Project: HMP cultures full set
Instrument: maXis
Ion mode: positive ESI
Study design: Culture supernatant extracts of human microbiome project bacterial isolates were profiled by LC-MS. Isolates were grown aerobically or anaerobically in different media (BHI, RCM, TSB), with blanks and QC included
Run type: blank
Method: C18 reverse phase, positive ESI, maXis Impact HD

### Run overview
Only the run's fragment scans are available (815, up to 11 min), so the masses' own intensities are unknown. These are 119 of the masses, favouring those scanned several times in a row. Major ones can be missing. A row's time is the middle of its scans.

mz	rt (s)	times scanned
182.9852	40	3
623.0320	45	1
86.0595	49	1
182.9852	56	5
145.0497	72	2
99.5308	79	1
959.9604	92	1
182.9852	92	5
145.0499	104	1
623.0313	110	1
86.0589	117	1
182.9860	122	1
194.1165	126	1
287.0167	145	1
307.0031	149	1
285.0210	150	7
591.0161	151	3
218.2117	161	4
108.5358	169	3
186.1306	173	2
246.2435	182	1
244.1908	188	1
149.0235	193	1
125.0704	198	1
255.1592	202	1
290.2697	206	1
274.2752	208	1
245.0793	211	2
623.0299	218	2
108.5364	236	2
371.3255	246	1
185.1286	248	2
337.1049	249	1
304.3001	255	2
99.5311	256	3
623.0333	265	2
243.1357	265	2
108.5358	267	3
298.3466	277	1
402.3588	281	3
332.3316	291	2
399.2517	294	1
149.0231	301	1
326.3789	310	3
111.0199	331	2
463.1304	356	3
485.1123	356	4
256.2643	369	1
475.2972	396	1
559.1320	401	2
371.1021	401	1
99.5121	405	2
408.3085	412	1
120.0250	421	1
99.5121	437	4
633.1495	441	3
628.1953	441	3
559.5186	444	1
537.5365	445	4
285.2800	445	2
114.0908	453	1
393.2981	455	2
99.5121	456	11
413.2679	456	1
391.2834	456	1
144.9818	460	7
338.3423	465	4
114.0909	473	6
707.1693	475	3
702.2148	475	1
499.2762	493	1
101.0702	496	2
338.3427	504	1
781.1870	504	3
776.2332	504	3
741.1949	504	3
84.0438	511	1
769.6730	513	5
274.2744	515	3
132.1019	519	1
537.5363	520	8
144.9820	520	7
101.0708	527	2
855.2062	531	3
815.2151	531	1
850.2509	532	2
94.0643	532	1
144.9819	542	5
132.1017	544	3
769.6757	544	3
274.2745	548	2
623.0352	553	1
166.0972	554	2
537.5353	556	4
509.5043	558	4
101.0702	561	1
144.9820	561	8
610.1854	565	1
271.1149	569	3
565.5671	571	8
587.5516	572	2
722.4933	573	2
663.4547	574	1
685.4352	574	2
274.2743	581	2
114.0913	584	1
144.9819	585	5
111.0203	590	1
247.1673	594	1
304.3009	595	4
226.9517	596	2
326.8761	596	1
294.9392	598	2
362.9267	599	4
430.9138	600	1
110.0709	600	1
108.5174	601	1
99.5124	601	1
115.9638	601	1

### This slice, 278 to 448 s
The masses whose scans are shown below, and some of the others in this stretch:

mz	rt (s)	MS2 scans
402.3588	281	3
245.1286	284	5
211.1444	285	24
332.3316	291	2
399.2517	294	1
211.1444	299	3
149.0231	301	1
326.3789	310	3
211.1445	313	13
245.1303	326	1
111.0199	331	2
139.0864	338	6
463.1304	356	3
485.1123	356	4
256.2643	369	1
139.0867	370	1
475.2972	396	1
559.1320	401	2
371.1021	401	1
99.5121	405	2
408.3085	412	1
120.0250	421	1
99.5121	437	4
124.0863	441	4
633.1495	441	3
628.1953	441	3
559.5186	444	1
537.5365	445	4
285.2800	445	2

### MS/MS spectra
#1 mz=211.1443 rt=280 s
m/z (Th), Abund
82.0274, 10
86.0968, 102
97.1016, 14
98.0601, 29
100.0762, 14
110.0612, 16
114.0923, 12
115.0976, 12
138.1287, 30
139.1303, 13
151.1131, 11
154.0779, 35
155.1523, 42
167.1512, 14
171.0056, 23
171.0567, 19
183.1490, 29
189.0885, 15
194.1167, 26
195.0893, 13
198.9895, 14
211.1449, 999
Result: Tentatively Cyclo(proline-leucine), CC(C)CC1NC(=O)C2CCCN2C1=O or a related isomer (C11H18N2O2, [M+H]+).

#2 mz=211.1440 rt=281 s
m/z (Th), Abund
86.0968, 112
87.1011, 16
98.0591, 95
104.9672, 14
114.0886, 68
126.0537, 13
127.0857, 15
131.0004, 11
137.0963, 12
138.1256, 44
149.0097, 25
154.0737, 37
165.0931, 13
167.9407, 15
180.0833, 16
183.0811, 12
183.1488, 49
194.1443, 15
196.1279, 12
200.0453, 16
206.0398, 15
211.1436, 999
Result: Tentatively Cyclo(proline-leucine), CC(C)CC1NC(=O)C2CCCN2C1=O or a related isomer (C11H18N2O2, [M+H]+).
Peak formulas, by exact mass: m/z 86.0968 C5H12N+ | m/z 98.0591 C5H8NO+ | m/z 126.0537 C6H8NO2+ (C5H11N lost) | m/z 127.0857 C6H11N2O+ (C5H8O lost) | m/z 137.0963 C9H13O+ (C2H6N2O lost) | m/z 154.0737 C7H10N2O2+• | m/z 183.1488 C10H19N2O+ (CO lost) | m/z 211.1436 precursor

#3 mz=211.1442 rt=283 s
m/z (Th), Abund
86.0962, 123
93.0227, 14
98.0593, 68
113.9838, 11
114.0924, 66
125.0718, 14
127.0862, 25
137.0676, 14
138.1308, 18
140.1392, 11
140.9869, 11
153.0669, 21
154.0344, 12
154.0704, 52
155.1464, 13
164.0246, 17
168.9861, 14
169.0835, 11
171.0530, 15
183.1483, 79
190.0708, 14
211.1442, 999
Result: Tentatively Cyclo(proline-leucine), CC(C)CC1NC(=O)C2CCCN2C1=O or a related isomer (C11H18N2O2, [M+H]+).
Peak formulas, by exact mass: m/z 86.0962 C5H12N+ | m/z 98.0593 C5H8NO+ | m/z 125.0718 C6H9N2O+ (C5H10O lost) | m/z 127.0862 C6H11N2O+ (C5H8O lost) | m/z 183.1483 C10H19N2O+ (CO lost) | m/z 211.1442 precursor

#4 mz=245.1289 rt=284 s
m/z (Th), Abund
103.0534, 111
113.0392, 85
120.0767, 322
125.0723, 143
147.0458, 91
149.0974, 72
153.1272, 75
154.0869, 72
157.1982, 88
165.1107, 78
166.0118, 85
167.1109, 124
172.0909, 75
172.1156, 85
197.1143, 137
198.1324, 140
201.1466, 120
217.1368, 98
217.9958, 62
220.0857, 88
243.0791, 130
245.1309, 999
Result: Fragments with one fitting formula: 113.0392 C9H5+.

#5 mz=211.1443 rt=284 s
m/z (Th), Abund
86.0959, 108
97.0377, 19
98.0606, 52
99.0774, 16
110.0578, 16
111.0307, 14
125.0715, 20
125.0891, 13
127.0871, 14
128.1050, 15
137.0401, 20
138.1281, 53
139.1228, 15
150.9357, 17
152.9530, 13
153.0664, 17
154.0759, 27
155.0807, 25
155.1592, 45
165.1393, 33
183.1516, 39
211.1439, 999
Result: Tentatively Cyclo(proline-leucine), CC(C)CC1NC(=O)C2CCCN2C1=O or a related isomer (C11H18N2O2, [M+H]+).
Peak formulas, by exact mass: m/z 86.0959 C5H12N+ | m/z 98.0606 C5H8NO+ | m/z 111.0307 C5H5NO2+• | m/z 125.0715 C6H9N2O+ (C5H10O lost) | m/z 127.0871 C6H11N2O+ (C5H8O lost) | m/z 138.1281 C9H16N+ (C2H3NO2 lost) | m/z 139.1228 C8H15N2+ (C3H4O2 lost) | m/z 153.0664 C7H9N2O2+ (C4H10 lost) | m/z 155.0807 C7H11N2O2+ (C4H8 lost) | m/z 165.1393 C10H17N2+ (CH2O2 lost) | m/z 211.1439 precursor

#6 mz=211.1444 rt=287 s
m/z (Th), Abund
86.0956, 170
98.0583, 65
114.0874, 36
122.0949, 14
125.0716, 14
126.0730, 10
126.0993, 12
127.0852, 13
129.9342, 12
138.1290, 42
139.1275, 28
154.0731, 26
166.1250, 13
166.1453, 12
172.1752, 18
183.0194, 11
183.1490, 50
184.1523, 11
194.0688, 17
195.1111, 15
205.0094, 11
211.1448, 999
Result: Tentatively Cyclo(proline-leucine), CC(C)CC1NC(=O)C2CCCN2C1=O or a related isomer (C11H18N2O2, [M+H]+).
Peak formulas, by exact mass: m/z 86.0956 C5H12N+ | m/z 122.0949 C8H12N+ (C3H7NO2 lost) | m/z 125.0716 C6H9N2O+ (C5H10O lost) | m/z 127.0852 C6H11N2O+ (C5H8O lost) | m/z 154.0731 C7H10N2O2+• | m/z 183.1490 C10H19N2O+ (CO lost) | m/z 195.1111 C10H15N2O2+ (CH4 lost) | m/z 211.1448 precursor
Candidates for C11H18N2O2 [M+H]+, with the chance of each: Cyclo(proline-leucine), CC(C)CC1NC(=O)C2CCCN2C1=O, p=0.32 | CCCCC1NC(=O)C2CCCN2C1=O, p=0.04 | something else, p=0.64

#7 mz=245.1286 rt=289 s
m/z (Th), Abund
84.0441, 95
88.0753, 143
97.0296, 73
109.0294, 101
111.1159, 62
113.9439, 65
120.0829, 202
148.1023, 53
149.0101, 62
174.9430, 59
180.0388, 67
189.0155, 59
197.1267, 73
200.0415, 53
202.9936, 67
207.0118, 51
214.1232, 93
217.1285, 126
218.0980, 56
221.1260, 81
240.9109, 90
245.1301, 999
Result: Fragments with one fitting formula: 111.1159 C8H15+, 84.0441 C4H6NO+. Possible markers: 84.0441 (glutamate or glutamine fragment).

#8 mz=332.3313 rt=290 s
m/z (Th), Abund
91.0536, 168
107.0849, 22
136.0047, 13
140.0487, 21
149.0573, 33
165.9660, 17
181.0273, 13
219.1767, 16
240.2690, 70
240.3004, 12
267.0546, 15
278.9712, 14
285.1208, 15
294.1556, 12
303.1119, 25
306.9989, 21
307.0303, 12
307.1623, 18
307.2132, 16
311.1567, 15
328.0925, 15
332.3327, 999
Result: Tentatively Benzyl-dimethyl-tetradecylammonium, CCCCCCCCCCCCCC[N+](C)(C)Cc1ccccc1 or a related isomer (C23H42N, [M]+).
Peak formulas, by exact mass: m/z 91.0536 C7H7+ | m/z 107.0849 C8H11+ | m/z 240.2690 C16H34N+ (C7H8 lost) | m/z 332.3327 precursor

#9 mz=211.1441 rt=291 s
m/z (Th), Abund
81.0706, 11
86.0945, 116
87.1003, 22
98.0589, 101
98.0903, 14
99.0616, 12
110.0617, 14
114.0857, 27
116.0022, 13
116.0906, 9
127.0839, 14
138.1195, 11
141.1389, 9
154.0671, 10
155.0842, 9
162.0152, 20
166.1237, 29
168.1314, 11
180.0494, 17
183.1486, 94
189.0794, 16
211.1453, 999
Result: Composition C11H19N2O2+; not identified further.

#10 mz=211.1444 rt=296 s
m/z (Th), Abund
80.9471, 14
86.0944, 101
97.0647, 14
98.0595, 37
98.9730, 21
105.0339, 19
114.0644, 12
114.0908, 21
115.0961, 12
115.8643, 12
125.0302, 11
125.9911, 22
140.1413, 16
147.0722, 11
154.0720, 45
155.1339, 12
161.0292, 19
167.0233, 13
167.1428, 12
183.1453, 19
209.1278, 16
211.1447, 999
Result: Best ion formula, uncertain: C11H19N2O2+.

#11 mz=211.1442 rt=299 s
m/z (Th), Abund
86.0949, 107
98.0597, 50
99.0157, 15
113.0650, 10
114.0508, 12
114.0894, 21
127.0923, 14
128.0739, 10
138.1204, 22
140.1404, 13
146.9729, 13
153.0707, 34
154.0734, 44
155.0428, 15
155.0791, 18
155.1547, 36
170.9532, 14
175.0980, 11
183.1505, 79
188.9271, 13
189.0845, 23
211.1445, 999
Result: Composition C11H19N2O2+; not identified further.

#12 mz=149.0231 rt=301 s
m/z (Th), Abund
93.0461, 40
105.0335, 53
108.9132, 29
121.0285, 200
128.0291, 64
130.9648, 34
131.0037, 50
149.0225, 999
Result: Composition C8H5O3+; not identified further.
Peak formulas, by exact mass: m/z 105.0335 C7H5O+ (CO2 lost) | m/z 121.0285 C7H5O2+ (CO lost) | m/z 149.0225 precursor

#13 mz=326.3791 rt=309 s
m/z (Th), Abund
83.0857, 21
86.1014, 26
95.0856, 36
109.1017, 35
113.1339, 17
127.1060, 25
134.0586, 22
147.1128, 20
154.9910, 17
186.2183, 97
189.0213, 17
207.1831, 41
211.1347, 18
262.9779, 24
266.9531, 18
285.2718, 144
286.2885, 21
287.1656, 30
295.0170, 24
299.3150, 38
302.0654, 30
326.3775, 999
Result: Composition C22H48N+; not identified further. A better scan would help confirm this.

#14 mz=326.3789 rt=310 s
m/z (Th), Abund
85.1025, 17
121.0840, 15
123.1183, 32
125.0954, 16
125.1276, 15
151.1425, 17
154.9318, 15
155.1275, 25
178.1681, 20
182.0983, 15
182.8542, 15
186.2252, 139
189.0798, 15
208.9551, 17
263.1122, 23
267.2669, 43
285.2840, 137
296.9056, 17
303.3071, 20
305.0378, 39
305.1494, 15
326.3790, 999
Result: Best ion formula, uncertain: C22H48N+.

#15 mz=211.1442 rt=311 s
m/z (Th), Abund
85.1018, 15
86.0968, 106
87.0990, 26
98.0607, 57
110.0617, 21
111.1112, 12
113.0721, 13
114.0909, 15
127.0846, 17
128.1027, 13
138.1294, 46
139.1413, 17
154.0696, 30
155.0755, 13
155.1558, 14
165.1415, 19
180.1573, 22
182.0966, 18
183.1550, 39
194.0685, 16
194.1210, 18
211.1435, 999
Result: Ion C11H19N2O2+, likely [M+H]+ of C11H18N2O2; structure open.

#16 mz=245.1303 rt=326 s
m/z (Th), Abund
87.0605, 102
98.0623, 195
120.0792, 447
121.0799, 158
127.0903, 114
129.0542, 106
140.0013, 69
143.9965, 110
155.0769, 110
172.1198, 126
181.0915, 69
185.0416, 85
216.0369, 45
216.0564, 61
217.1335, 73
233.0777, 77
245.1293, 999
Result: Best ion formula, uncertain: C14H17N2O2+. A better scan would help confirm this.

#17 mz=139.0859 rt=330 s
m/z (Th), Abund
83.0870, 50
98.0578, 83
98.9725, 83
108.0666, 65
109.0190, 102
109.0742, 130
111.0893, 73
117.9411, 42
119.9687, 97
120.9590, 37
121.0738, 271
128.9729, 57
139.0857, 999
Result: Best ion formula, uncertain: C7H11N2O+. A better scan would help confirm this.

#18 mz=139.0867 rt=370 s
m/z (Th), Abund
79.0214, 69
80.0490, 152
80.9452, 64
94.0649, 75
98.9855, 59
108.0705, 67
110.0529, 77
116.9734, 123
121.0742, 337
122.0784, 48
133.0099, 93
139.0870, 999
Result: Ion C7H11N2O+, likely [M+H]+ of C7H10N2O; structure open.

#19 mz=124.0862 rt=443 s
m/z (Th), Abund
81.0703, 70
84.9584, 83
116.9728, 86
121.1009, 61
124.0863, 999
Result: Composition C6H10N3+; not identified further. A better scan would help confirm this.

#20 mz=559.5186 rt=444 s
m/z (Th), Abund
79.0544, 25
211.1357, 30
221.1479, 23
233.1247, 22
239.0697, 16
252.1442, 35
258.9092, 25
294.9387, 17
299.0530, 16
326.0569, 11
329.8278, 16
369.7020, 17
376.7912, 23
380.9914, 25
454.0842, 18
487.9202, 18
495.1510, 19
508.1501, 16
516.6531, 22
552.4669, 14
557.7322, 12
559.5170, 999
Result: Composition C34H68N2NaO2+; not identified further. Another ion of the same compound would help confirm this.

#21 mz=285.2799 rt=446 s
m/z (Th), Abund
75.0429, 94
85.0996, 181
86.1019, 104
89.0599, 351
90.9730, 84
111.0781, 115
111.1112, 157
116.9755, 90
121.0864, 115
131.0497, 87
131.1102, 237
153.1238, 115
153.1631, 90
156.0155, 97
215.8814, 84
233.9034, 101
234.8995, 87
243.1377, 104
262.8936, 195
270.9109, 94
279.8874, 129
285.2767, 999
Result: Best ion formula, uncertain: C18H37O2+. Much of the strong signal is not assigned to this ion.

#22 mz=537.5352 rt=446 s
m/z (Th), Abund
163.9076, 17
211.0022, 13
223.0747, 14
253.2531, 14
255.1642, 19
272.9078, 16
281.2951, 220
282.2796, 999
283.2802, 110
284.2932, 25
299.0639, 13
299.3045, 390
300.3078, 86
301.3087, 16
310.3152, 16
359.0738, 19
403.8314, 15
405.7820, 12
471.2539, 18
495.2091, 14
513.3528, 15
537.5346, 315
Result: Tentatively N-[2-(hexadecanoylamino)ethyl]hexadecanamide, CCCCCCCCCCCCCCCC(=O)NCCNC(=O)CCCCCCCCCCCCCCC or a related isomer (C34H68N2O2, [M+H]+).
Peak formulas, by exact mass: m/z 281.2951 C18H37N2+ | m/z 282.2796 C18H36NO+ | m/z 299.3045 C18H39N2O+ | m/z 537.5346 precursor

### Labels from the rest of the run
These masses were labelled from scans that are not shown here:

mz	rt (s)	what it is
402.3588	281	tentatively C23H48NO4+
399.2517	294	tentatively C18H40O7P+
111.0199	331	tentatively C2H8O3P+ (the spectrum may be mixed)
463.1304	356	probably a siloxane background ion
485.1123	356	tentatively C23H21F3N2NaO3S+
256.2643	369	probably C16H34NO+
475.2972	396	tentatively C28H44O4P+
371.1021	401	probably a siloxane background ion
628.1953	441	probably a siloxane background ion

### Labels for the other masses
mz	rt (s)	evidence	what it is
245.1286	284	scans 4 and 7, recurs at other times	unlabelled (perhaps background, or a peak's tail)
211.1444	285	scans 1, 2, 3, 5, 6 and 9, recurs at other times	tentatively Cyclo(proline-leucine) or an isomer, C11H18N2O2 [M+H]+ (perhaps background, or a peak's tail)
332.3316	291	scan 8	tentatively Benzyl-dimethyl-tetradecylammonium or an isomer, C23H42N [M]+, usually a lab contaminant
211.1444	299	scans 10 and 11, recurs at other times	tentatively C11H19N2O2+ (perhaps background, or a peak's tail)
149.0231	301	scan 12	C8H5O3+
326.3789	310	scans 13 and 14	probably C22H48N+
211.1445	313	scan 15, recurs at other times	probably C11H18N2O2 [M+H]+ (perhaps background, or a peak's tail)
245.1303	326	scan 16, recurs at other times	tentatively C14H17N2O2+ (perhaps background, or a peak's tail)
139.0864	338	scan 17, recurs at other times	tentatively C7H11N2O+ (perhaps background, or a peak's tail)
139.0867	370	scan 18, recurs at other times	probably C7H10N2O [M+H]+ (perhaps background, or a peak's tail)
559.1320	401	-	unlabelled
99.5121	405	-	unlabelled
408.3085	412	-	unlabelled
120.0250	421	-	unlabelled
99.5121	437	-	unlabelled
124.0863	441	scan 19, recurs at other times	probably C6H10N3+ (perhaps background, or a peak's tail)
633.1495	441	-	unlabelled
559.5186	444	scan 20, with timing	probably [M+Na]+ of the molecule that gives 537.5365 (tentatively N-[2-(hexadecanoylamino)ethyl]hexadecanamide or an isomer), usually a lab contaminant
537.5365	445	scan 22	tentatively N-[2-(hexadecanoylamino)ethyl]hexadecanamide or an isomer, C34H68N2O2 [M+H]+, usually a lab contaminant
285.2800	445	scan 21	tentatively C18H37O2+ (the spectrum may be mixed)

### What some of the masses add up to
- At 445 s, 2 masses probably come from one molecule, tentatively N-[2-(hexadecanoylamino)ethyl]hexadecanamide or an isomer (C34H68N2O2), usually a lab contaminant: 537.5365 [M+H]+ and 559.5186 [M+Na]+.